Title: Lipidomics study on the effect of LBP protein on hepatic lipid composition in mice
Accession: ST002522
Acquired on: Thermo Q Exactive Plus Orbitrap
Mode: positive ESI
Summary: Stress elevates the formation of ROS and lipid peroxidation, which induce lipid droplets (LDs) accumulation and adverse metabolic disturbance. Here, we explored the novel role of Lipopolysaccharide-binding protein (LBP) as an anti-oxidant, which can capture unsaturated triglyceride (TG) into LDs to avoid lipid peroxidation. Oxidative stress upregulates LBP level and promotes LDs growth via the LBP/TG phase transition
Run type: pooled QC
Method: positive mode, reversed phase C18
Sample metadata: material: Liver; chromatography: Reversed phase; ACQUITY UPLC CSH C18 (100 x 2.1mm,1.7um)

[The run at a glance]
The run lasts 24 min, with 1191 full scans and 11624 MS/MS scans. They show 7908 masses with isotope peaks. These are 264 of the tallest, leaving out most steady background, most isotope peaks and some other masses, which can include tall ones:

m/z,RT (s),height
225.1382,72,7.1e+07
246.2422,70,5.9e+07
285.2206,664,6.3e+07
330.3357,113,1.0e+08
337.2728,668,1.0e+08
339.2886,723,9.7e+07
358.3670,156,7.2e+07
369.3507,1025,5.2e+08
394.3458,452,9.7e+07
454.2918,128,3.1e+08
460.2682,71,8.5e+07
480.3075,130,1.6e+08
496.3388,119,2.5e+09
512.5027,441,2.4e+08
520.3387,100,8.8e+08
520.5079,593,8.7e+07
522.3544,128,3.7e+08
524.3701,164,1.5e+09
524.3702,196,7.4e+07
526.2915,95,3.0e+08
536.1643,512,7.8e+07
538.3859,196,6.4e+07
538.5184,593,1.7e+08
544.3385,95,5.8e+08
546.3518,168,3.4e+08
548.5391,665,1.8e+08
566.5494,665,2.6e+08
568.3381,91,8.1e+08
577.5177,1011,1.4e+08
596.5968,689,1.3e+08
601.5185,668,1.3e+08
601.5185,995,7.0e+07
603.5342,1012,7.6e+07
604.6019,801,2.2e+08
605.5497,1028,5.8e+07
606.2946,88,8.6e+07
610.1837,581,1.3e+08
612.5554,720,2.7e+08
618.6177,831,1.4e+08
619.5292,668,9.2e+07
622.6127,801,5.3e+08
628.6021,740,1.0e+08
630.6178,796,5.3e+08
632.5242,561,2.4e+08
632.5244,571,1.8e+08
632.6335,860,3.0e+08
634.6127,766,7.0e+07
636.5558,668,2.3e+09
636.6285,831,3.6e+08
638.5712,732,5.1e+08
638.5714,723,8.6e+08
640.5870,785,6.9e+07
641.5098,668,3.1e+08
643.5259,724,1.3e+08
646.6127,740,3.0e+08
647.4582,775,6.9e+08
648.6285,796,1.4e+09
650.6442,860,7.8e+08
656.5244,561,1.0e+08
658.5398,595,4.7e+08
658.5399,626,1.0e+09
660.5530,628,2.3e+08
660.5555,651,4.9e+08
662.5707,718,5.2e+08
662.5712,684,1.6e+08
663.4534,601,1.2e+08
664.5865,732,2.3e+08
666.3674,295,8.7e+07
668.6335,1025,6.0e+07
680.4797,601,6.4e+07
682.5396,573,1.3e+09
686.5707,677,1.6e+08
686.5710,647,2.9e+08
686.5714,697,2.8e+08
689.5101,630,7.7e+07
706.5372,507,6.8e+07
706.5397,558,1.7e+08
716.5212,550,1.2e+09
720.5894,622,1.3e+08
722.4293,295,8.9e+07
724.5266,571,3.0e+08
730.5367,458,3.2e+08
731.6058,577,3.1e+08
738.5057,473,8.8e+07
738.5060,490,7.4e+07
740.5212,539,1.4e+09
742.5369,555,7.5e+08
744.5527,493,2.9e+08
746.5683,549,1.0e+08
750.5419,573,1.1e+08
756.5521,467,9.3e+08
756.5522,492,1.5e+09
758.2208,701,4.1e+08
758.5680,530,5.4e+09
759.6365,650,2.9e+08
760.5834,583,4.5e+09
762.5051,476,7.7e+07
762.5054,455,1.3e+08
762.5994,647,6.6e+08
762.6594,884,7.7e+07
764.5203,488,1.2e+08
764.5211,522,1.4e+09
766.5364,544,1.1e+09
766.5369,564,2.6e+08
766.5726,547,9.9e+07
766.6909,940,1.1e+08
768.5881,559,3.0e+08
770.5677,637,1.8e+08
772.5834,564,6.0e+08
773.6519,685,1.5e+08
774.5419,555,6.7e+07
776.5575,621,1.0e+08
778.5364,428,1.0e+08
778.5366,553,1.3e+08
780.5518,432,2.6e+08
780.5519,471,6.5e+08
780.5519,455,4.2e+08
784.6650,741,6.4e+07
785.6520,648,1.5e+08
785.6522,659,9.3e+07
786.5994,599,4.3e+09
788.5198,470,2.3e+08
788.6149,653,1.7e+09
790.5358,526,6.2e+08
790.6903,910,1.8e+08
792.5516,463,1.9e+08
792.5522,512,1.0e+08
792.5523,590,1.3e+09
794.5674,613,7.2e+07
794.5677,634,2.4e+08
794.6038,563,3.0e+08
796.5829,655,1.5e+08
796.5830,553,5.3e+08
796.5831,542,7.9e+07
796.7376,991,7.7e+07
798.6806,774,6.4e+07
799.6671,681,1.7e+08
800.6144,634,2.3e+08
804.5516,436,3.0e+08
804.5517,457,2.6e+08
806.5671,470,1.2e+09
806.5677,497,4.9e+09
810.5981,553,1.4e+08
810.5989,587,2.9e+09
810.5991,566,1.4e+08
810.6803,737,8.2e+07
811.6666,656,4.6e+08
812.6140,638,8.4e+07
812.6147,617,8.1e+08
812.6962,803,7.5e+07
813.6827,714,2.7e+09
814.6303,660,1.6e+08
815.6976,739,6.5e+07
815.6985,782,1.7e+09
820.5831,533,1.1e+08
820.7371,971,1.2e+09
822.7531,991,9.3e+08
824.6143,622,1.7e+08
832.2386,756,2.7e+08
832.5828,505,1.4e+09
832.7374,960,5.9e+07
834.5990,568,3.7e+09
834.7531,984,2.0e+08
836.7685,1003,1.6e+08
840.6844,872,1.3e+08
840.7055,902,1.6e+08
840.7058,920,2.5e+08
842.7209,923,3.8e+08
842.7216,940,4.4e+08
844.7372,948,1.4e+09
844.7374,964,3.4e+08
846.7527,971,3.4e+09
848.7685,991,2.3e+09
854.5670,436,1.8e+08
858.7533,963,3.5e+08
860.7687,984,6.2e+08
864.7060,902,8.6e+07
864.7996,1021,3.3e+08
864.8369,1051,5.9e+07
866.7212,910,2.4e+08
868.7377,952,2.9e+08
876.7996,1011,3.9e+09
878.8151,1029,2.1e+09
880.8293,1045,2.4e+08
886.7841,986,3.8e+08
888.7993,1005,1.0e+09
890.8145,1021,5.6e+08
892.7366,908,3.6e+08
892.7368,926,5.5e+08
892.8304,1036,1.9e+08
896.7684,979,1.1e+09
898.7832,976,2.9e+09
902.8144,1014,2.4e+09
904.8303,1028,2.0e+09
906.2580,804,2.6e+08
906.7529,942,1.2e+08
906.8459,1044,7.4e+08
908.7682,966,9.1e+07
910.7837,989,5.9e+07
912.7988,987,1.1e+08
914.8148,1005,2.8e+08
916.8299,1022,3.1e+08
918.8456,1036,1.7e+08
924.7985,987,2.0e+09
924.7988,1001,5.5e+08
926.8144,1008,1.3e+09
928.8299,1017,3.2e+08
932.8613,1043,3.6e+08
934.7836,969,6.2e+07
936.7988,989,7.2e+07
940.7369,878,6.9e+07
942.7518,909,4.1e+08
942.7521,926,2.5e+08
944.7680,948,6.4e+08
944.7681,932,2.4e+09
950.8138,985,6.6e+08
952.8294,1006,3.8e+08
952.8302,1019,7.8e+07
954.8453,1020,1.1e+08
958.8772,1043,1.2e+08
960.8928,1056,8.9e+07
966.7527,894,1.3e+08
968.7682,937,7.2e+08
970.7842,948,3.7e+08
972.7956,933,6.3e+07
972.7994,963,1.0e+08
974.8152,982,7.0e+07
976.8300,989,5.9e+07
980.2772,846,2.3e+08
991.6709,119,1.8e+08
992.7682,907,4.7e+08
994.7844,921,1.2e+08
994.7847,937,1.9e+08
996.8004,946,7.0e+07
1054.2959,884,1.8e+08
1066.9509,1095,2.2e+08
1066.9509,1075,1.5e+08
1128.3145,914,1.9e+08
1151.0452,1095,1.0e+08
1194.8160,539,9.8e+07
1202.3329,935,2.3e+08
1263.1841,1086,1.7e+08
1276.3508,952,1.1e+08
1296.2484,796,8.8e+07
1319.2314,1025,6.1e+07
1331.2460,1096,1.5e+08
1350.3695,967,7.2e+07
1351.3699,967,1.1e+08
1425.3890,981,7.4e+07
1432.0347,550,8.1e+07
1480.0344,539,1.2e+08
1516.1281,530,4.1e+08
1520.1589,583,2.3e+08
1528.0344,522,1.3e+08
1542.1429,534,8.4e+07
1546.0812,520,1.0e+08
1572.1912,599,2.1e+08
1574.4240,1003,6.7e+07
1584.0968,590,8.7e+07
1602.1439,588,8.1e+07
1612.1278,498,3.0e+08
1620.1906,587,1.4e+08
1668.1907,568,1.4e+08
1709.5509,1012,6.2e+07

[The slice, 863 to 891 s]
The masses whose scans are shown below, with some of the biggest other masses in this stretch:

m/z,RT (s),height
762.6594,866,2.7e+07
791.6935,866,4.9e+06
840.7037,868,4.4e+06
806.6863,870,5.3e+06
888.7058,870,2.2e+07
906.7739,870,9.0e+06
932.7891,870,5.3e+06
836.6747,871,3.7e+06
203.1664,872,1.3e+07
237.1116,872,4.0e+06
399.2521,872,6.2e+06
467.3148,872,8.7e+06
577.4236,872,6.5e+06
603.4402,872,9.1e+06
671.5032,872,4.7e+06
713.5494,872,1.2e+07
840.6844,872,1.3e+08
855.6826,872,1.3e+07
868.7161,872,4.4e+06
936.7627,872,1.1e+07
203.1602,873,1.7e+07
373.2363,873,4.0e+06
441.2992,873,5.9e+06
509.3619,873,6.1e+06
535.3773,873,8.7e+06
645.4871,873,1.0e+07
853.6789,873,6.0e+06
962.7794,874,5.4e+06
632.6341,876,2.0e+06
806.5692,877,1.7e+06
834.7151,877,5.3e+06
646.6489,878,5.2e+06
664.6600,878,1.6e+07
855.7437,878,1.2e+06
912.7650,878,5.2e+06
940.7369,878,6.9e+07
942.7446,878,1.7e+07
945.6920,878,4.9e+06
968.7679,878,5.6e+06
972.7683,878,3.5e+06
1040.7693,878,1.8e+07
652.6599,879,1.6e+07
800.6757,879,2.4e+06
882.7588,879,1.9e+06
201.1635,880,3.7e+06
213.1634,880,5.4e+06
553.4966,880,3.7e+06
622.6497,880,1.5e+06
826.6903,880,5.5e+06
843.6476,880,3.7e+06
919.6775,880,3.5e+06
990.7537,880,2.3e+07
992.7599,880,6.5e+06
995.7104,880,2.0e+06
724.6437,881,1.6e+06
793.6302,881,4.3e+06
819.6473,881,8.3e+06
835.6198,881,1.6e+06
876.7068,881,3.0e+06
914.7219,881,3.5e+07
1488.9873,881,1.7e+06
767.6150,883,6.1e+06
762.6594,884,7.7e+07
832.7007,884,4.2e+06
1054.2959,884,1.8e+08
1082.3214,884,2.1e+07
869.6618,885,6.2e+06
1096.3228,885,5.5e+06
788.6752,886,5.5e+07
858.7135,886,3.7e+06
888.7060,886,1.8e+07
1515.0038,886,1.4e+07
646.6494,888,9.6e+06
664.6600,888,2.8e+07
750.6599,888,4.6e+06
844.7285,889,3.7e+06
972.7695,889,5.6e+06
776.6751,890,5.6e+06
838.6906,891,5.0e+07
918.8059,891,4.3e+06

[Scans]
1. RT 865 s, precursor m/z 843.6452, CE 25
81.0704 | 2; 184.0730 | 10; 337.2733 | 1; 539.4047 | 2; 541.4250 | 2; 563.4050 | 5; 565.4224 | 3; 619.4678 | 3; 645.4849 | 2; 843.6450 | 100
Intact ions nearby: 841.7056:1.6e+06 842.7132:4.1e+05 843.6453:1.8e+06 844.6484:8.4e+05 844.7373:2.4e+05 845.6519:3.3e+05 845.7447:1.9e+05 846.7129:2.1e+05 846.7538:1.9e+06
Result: By mass alone: 81.0704 C6H9+. No confident formula. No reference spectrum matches.

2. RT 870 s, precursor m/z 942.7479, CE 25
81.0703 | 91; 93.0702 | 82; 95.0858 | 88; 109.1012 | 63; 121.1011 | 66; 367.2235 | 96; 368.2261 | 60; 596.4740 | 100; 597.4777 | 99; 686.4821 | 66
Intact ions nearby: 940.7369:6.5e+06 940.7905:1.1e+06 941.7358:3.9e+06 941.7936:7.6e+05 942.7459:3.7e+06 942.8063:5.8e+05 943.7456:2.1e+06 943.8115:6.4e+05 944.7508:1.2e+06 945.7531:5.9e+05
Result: Tentative composition C61H98NO6+. The selected precursor is its M+2 isotope peak. Estimated probability 0.57.

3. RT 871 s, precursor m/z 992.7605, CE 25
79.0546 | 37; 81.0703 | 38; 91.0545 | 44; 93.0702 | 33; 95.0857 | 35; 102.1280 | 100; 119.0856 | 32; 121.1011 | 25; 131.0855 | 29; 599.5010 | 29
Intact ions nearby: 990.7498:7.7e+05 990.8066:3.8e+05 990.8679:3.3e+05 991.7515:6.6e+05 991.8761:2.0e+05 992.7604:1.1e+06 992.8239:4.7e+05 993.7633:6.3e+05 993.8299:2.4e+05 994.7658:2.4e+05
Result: Ion formula C65H100NO6+; adduct and structure open. The selected precursor is its M+2 isotope peak. Estimated probability 0.91.

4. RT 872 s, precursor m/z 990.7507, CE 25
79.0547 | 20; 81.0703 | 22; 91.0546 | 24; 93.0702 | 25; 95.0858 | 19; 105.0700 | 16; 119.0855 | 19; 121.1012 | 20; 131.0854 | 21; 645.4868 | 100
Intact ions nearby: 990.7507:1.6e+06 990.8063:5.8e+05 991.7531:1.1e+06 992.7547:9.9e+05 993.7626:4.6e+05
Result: Ion formula C65H100NO6+; adduct and structure open. Estimated probability 0.99.
Annotated peaks: 79.0547 C6H7+; 81.0703 C6H9+; 91.0546 C7H7+; 93.0702 C7H9+; 95.0858 C7H11+; 105.0700 C8H9+; 119.0855 C9H11+; 121.1012 C9H13+; 131.0854 C10H11+; 645.4868 C43H65O4+

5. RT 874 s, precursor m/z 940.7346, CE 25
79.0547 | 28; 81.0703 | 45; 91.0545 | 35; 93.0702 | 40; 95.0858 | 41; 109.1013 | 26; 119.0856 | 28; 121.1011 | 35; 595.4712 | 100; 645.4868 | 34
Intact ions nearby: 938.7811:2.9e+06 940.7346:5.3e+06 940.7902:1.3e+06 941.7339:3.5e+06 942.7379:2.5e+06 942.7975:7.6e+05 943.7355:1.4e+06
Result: triacylglycerol; TG 58:12; C61H94O6; [M+NH4]+.
Annotated peaks: 79.0547 C6H7+; 81.0703 C6H9+; 91.0545 C7H7+; 93.0702 C7H9+; 95.0858 C7H11+; 109.1013 C8H13+; 119.0856 C9H11+; 121.1011 C9H13+; 595.4712 C39H63O4+; 645.4868 C43H65O4+

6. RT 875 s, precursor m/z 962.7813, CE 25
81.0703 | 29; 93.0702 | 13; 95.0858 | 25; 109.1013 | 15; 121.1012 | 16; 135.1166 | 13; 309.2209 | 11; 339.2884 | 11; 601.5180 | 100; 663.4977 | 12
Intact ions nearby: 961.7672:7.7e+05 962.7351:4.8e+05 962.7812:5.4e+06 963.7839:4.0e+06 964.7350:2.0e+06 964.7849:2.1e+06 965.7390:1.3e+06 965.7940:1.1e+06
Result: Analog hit: TG 58:9 | [M+NH4]+ | delta +15.9949 | +O. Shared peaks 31, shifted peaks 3. Likely C61H100O7, observed as [M+NH4]+. The formula is firmer than the structure.
Annotated peaks: 93.0702 C7H9+; 95.0858 C7H11+; 109.1013 C8H13+; 121.1012 C9H13+; 135.1166 C10H15+; 601.5180 C39H69O4+; 663.4977 C43H67O5+

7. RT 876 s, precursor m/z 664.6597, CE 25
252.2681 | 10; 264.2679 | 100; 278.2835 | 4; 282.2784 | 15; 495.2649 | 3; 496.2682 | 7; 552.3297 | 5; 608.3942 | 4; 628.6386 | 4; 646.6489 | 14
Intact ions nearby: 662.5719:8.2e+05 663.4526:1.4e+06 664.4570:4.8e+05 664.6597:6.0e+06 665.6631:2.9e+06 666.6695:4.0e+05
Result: Level 3: Cer 18:1;O2/25:0 | C43H85NO3 | [M+H]+.
Annotated peaks: 252.2681 C17H34N+; 628.6386 C43H82NO+ (2 H2O lost); 646.6489 C43H84NO2+ (H2O lost)

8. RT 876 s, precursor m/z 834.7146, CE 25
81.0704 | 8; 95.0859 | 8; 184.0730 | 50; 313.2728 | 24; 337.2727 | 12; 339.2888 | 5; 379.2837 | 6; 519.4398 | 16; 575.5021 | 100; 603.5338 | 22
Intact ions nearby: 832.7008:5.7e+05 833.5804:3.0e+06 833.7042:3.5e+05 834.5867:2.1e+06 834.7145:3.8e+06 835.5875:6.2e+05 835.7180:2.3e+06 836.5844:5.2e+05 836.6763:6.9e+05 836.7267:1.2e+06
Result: By mass alone: 95.0859 C7H11+, 81.0704 C6H9+. No confident formula. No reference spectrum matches.

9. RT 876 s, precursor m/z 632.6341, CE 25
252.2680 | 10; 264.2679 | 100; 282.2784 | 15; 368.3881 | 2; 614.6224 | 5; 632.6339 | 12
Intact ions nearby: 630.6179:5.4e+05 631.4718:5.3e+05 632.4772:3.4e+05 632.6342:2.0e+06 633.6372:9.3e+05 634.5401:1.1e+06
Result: Lipid: Cer 18:1;O2/24:0 (C42H83NO3, [M+H-H2O]+). Double-bond positions are not determined.
Annotated peaks: 252.2680 C17H34N+; 614.6224 C42H80NO+ (H2O lost); 632.6339 precursor

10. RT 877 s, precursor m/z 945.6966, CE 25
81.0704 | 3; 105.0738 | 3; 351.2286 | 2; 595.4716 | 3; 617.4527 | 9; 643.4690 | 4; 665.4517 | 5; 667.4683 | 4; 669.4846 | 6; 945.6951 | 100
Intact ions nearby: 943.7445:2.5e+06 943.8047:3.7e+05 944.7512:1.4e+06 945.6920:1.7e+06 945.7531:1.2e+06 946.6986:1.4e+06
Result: Comes out with scan 5, and together they fit one molecule, C61H94O6, as [M+NH4]+ there and [M+Na]+ here. That would make the ion C61H94NaO6+.
Annotated peaks: 81.0704 C6H9+; 617.4527 C39H62NaO4+; 643.4690 C41H64NaO4+; 667.4683 C43H64NaO4+; 669.4846 C43H66NaO4+; 945.6951 precursor

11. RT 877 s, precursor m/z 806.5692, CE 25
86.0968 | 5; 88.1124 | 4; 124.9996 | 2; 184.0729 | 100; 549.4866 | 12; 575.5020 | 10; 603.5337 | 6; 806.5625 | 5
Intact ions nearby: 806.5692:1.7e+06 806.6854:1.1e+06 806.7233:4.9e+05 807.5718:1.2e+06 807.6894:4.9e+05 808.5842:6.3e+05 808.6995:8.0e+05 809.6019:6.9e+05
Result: Fragments are those of a phosphatidylcholine. Mass fits PC 38:6, C46H80NO8P, as [M+H]+.
Annotated peaks: 86.0968 C5H12N+; 184.0729 C5H15NO4P+; 549.4866 C35H65O4+; 603.5337 C39H71O4+; 806.5625 precursor

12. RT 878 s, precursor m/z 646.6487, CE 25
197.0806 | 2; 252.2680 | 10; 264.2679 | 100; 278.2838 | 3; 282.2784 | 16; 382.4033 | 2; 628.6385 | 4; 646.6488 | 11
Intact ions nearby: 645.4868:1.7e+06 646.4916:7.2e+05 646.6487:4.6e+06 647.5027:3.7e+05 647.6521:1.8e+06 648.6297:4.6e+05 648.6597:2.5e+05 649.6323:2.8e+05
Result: Elutes with scan 7, and the two masses fit one molecule, C43H85NO3, as [M+H]+ there and [M+H-H2O]+ here. ceramide; Cer 18:1;O2/25:0; C43H85NO3; [M+H-H2O]+.
Annotated peaks: 252.2680 C17H34N+; 646.6488 precursor

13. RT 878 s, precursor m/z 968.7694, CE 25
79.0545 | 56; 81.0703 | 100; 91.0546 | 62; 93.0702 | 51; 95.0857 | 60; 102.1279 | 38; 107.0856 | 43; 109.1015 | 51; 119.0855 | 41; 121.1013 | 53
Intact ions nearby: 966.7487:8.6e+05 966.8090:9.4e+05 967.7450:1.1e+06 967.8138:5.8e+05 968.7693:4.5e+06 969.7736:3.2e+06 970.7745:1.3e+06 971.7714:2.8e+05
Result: Ion formula C63H102NO6+; adduct and structure open. Estimated probability 0.99. Class: Glycerolipids.
Annotated peaks: 79.0545 C6H7+; 81.0703 C6H9+; 91.0546 C7H7+; 93.0702 C7H9+; 95.0857 C7H11+; 107.0856 C8H11+; 109.1015 C8H13+; 119.0855 C9H11+; 121.1013 C9H13+

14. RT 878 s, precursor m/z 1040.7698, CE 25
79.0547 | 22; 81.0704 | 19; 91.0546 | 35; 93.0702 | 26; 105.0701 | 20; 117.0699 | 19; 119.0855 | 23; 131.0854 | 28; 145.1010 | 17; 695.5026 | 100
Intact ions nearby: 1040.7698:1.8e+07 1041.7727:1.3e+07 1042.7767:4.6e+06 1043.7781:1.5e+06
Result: Tentative composition C69H102NO6+.
Annotated peaks: 79.0547 C6H7+; 81.0704 C6H9+; 91.0546 C7H7+; 93.0702 C7H9+; 105.0701 C8H9+; 117.0699 C9H9+; 119.0855 C9H11+; 131.0854 C10H11+; 145.1010 C11H13+; 695.5026 C47H67O4+

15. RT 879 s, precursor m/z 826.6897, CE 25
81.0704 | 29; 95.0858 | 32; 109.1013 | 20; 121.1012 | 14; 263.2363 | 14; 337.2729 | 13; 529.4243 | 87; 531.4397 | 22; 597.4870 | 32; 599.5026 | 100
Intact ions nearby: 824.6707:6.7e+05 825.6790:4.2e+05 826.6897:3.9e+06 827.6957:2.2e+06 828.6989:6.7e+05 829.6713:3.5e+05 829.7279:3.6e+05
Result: [M+NH4]+ of TG 49:6, C52H88O6 (rule-based lipid annotation).
Annotated peaks: 81.0704 C6H9+; 95.0858 C7H11+; 109.1013 C8H13+; 121.1012 C9H13+; 529.4243 C34H57O4+; 531.4397 C34H59O4+; 597.4870 C39H65O4+; 599.5026 C39H67O4+

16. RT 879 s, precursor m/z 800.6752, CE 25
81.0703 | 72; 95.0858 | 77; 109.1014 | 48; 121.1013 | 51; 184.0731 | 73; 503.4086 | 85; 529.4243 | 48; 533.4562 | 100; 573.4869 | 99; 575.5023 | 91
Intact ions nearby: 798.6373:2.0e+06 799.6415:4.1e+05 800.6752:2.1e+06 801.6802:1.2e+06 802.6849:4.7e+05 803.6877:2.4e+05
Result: [M+NH4]+ of TG 47:5, C50H86O6 (rule-based lipid annotation).
Annotated peaks: 81.0703 C6H9+; 95.0858 C7H11+; 109.1014 C8H13+; 121.1013 C9H13+; 503.4086 C32H55O4+; 529.4243 C34H57O4+; 533.4562 C34H61O4+; 573.4869 C37H65O4+; 575.5023 C37H67O4+

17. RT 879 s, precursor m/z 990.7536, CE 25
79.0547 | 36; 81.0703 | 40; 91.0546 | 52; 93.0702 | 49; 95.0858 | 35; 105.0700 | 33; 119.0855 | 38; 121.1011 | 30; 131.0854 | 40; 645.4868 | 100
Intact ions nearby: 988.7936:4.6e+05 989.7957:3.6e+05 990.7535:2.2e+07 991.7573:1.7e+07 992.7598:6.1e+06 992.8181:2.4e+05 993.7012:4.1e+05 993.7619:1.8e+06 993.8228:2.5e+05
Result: Ion formula C63H101NNaO6+; adduct and structure open. This ion alone may not settle the call. Estimated probability 0.91.
Annotated peaks: 79.0547 C6H7+; 81.0703 C6H9+; 91.0546 C7H7+; 93.0702 C7H9+; 95.0858 C7H11+; 105.0700 C8H9+; 119.0855 C9H11+; 121.1011 C9H13+; 131.0854 C10H11+

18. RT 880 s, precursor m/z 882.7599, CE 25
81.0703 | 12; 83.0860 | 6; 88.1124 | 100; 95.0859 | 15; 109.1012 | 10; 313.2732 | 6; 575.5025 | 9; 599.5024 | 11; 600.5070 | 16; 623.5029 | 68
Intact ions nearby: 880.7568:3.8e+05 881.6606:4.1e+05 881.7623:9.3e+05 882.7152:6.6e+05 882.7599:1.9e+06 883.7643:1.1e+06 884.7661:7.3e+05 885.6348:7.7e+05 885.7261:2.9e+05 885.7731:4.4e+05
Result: Tentative composition C55H102NaO6+. The selected precursor is its M+1 isotope peak.

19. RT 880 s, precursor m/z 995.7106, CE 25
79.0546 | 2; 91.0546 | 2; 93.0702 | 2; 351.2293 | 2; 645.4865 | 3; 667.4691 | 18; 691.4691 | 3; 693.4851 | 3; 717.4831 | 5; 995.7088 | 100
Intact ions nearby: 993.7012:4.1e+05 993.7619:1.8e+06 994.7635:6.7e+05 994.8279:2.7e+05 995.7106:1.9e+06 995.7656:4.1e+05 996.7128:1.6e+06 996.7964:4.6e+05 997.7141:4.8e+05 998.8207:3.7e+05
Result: Tentative composition C65H96NaO6+.
Annotated peaks: 79.0546 C6H7+; 91.0546 C7H7+; 93.0702 C7H9+; 351.2293 C22H32NaO2+; 667.4691 C43H64NaO4+; 691.4691 C45H64NaO4+; 693.4851 C45H66NaO4+; 995.7088 precursor

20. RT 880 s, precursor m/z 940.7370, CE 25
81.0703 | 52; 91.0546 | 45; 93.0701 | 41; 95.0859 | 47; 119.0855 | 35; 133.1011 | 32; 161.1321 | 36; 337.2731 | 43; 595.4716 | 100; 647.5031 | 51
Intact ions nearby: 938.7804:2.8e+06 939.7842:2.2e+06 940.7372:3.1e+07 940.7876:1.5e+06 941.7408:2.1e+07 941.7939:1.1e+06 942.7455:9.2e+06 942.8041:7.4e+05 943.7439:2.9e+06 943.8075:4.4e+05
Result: [M+NH4]+ of TG 58:12, C61H94O6 (rule-based lipid annotation).
Annotated peaks: 81.0703 C6H9+; 91.0546 C7H7+; 93.0701 C7H9+; 95.0859 C7H11+; 119.0855 C9H11+; 133.1011 C10H13+; 161.1321 C12H17+; 337.2731 C21H37O3+; 595.4716 C39H63O4+; 647.5031 C43H67O4+

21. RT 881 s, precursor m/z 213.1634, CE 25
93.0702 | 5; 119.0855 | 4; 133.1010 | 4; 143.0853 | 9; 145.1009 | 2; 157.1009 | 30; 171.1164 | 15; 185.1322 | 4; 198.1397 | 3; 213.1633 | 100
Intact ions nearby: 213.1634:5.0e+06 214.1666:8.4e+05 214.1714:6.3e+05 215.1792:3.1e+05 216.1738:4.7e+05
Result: Ion formula C16H21+; adduct and structure open. Estimated probability 1.00.
Annotated peaks: 93.0702 C7H9+; 119.0855 C9H11+ (C7H10 lost); 133.1010 C10H13+ (C6H8 lost); 143.0853 C11H11+ (C5H10 lost); 145.1009 C11H13+ (C5H8 lost); 157.1009 C12H13+ (C4H8 lost); 171.1164 C13H15+ (C3H6 lost); 185.1322 C14H17+ (C2H4 lost); 213.1633 precursor

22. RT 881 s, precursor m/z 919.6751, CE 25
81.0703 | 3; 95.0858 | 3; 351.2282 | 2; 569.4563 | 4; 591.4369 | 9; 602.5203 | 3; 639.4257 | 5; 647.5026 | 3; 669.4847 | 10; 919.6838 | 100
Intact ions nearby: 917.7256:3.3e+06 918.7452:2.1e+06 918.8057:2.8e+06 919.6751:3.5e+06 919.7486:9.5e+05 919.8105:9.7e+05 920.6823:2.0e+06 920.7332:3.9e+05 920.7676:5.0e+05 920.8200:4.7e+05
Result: Tentative composition C59H92NaO6+.
Annotated peaks: 81.0703 C6H9+; 95.0858 C7H11+; 669.4847 C43H66NaO4+; 919.6838 precursor

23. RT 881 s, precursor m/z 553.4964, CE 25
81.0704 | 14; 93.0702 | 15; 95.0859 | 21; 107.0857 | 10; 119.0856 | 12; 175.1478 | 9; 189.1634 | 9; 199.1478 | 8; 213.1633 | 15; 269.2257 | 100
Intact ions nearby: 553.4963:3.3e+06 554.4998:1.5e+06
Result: Ion formula C38H65O2+; adduct and structure open.

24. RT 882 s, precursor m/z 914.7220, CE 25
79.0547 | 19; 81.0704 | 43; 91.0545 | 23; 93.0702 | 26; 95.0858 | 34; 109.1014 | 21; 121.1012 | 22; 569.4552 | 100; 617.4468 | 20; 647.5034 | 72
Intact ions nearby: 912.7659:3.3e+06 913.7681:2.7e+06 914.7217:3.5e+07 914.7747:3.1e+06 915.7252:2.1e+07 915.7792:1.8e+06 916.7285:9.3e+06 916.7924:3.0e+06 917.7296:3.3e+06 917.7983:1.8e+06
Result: Likely formula C59H92O6 ([M+NH4]+, ion C59H96NO6+). Estimated probability 0.98.
Annotated peaks: 79.0547 C6H7+; 81.0704 C6H9+; 91.0545 C7H7+; 93.0702 C7H9+; 95.0858 C7H11+; 109.1014 C8H13+; 121.1012 C9H13+; 569.4552 C37H61O4+; 617.4468 C40H59NO4+•; 647.5034 C43H67O4+

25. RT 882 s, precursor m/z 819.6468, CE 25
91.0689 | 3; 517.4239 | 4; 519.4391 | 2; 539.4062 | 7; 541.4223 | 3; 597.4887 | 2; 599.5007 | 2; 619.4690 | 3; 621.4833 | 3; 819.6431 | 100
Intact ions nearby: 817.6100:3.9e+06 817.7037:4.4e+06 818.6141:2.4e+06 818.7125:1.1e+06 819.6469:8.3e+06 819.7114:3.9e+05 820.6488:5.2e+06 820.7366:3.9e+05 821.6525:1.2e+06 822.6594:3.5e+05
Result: No confident formula. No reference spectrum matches.

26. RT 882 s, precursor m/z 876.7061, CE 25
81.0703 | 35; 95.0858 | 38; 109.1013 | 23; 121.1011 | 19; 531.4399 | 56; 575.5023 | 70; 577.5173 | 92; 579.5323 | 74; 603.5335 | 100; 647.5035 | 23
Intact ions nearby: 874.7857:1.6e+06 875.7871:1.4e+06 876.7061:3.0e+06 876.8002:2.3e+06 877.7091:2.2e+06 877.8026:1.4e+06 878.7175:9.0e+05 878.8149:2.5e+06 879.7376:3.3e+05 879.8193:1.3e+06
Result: [M+NH4]+ of TG 53:9, C56H90O6 (rule-based lipid annotation).
Annotated peaks: 81.0703 C6H9+; 95.0858 C7H11+; 109.1013 C8H13+; 121.1011 C9H13+; 531.4399 C34H59O4+; 575.5023 C37H67O4+; 603.5335 C39H71O4+; 647.5035 C43H67O4+

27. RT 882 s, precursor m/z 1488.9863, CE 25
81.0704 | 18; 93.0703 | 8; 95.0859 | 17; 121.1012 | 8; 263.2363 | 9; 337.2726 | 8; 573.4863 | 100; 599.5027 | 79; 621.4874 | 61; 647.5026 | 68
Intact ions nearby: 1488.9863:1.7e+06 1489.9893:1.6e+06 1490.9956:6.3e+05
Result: Tentative composition C83H144NO17P2+. Some main peaks are unassigned, so the spectrum may be mixed.

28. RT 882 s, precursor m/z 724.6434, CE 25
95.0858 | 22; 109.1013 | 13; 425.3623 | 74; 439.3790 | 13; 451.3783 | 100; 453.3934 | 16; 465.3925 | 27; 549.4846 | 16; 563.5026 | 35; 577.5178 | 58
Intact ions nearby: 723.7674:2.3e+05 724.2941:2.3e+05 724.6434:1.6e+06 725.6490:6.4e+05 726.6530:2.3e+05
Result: triacylglycerol; TG 41:1; C44H82O6; [M+NH4]+.
Annotated peaks: 95.0858 C7H11+; 109.1013 C8H13+; 425.3623 C26H49O4+; 439.3790 C27H51O4+; 451.3783 C28H51O4+; 453.3934 C28H53O4+; 563.5026 C36H67O4+; 577.5178 C37H69O4+

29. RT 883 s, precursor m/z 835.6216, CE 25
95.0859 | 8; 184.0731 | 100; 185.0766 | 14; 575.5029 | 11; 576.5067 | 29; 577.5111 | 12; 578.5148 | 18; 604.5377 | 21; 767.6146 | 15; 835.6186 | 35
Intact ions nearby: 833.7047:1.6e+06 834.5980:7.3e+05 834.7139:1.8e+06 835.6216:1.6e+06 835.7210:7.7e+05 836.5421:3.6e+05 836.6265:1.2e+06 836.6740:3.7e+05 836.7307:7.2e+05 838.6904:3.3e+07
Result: By mass alone: 95.0859 C7H11+. No confident formula. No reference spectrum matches.

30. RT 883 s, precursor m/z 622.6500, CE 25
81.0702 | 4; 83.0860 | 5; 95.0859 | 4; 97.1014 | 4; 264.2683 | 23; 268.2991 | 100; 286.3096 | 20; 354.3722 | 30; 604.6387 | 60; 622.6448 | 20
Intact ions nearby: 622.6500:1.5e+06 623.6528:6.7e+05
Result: Likely formula C41H83NO2 ([M+H]+, ion C41H84NO2+).

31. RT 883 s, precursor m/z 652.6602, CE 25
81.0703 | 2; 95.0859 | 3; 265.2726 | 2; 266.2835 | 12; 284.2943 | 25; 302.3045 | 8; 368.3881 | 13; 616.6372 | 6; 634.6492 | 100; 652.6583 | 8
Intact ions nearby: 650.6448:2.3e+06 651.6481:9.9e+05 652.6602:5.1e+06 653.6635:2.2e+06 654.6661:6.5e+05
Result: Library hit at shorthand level: Cer 42:0;O2 | C42H85NO3 | [M+H]+.
Annotated peaks: 95.0859 C7H11+; 284.2943 C18H38NO+; 368.3881 C24H50NO+; 634.6492 C42H84NO2+ (H2O lost); 652.6583 precursor

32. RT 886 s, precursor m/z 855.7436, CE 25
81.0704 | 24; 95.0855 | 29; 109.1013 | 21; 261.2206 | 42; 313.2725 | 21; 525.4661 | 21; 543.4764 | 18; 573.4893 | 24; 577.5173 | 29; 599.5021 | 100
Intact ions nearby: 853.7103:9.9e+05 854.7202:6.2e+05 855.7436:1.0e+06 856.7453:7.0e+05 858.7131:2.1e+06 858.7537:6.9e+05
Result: Likely formula C55H98O6 ([M+H]+, ion C55H99O6+). Estimated probability 0.96.
Annotated peaks: 81.0704 C6H9+; 95.0855 C7H11+; 109.1013 C8H13+; 525.4661 C36H61O2+; 543.4764 C36H63O3+; 573.4893 C37H65O4+; 599.5021 C39H67O4+

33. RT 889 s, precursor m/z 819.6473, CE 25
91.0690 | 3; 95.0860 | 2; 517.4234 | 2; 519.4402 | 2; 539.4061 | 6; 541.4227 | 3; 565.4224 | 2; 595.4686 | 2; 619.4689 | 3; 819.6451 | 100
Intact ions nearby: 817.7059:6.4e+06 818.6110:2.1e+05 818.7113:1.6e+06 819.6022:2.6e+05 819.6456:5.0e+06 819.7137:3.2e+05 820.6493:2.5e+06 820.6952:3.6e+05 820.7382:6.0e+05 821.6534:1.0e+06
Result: Tentative composition C51H88NaO6+.
Annotated peaks: 95.0860 C7H11+; 517.4234 C31H58NaO4+; 539.4061 C33H56NaO4+; 541.4227 C33H58NaO4+; 565.4224 C35H58NaO4+; 595.4686 C37H64NaO4+; 619.4689 C39H64NaO4+; 819.6451 precursor

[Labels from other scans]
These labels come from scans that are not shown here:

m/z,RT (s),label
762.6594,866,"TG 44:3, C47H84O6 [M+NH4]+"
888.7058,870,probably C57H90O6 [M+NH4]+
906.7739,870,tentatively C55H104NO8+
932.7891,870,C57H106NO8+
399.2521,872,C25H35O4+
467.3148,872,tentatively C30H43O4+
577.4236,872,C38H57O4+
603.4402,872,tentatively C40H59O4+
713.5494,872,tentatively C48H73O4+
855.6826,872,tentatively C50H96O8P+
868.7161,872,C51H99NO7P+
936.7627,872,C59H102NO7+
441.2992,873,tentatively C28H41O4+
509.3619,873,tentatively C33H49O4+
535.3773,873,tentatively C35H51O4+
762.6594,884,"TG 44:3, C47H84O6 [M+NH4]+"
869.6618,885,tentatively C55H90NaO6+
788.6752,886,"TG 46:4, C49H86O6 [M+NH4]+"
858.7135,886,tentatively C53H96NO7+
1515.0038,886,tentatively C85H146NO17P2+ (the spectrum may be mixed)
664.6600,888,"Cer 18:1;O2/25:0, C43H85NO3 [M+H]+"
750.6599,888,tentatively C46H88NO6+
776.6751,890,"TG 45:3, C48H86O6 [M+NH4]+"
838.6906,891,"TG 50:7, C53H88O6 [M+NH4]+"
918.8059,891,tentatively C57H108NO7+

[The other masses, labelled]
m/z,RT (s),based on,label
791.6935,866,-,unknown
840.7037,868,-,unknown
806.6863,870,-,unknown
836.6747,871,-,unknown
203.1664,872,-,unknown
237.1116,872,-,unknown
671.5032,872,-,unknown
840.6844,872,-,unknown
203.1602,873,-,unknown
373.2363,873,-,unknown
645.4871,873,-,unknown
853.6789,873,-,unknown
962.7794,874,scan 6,probably C61H100O7 [M+NH4]+
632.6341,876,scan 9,"Cer 18:1;O2/24:0, C42H83NO3 [M+H-H2O]+"
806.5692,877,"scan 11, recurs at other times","PC 38:6, C46H80NO8P [M+H]+ (perhaps background, or a peak's tail)"
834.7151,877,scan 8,unknown
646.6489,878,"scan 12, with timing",probably [M+H-H2O]+ of the molecule that gives 664.6600 (Cer 18:1;O2/25:0)
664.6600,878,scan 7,"Cer 18:1;O2/25:0, C43H85NO3 [M+H]+"
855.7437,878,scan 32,probably C55H98O6 [M+H]+
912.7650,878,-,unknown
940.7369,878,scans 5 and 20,"TG 58:12, C61H94O6 [M+NH4]+"
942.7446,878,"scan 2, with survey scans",probably an isotope peak of 940.7369
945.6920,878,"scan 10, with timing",probably [M+Na]+ of the molecule that gives 940.7369 (TG 58:12)
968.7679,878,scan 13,C63H102NO6+
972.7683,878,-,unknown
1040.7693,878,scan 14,tentatively C69H102NO6+
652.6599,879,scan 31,"putatively Cer 42:0;O2, C42H85NO3 [M+H]+"
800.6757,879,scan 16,"TG 47:5, C50H86O6 [M+NH4]+"
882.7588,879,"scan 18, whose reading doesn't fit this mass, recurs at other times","unknown (perhaps background, or a peak's tail)"
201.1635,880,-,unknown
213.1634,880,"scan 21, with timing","C16H21+, probably an in-source fragment of the molecule that gives 553.4966 (C38H65O2+)"
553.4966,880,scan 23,probably C38H65O2+
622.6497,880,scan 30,probably C41H83NO2 [M+H]+
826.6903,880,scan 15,"TG 49:6, C52H88O6 [M+NH4]+"
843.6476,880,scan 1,unknown
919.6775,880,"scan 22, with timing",probably [M+Na]+ of the molecule that gives 914.7219 (C59H92O6)
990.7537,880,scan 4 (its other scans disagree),C65H100NO6+
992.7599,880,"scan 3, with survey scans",probably an isotope peak of 990.7537
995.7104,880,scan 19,tentatively C65H96NaO6+
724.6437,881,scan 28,"TG 41:1, C44H82O6 [M+NH4]+"
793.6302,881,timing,probably [M+Na]+ of the molecule that gives 788.6752 (TG 46:4)
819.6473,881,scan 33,tentatively C51H88NaO6+
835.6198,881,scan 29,unknown
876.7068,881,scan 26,"TG 53:9, C56H90O6 [M+NH4]+"
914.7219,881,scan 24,probably C59H92O6 [M+NH4]+
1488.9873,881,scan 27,tentatively C83H144NO17P2+ (the spectrum may be mixed)
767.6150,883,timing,probably [M+Na]+ of the molecule that gives 762.6594 (TG 44:3)
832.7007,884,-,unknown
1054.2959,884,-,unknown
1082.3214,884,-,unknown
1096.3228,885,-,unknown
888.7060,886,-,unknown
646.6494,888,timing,probably [M+H-H2O]+ of the molecule that gives 664.6600 (Cer 18:1;O2/25:0)
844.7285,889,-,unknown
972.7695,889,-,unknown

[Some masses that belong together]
- At 878 s, 2 masses probably come from one molecule, TG 58:12 (C61H94O6): 940.7369 [M+NH4]+ and 945.6920 [M+Na]+.
- At 878 s, 2 masses probably come from one molecule, Cer 18:1;O2/25:0 (C43H85NO3): 664.6600 [M+H]+ and 646.6489 [M+H-H2O]+.
- At 881 s, 2 masses probably come from one molecule, C59H92O6: 914.7219 [M+NH4]+ and 919.6775 [M+Na]+.
- At 884 s, 2 masses probably come from one molecule, TG 44:3 (C47H84O6): 762.6594 [M+NH4]+ and 767.6150 [M+Na]+.
- At 886 s, 2 masses probably come from one molecule, TG 46:4 (C49H86O6): 788.6752 [M+NH4]+ and 793.6302 [M+Na]+.
- At 888 s, 2 masses probably come from one molecule, Cer 18:1;O2/25:0 (C43H85NO3): 664.6600 [M+H]+ and 646.6494 [M+H-H2O]+.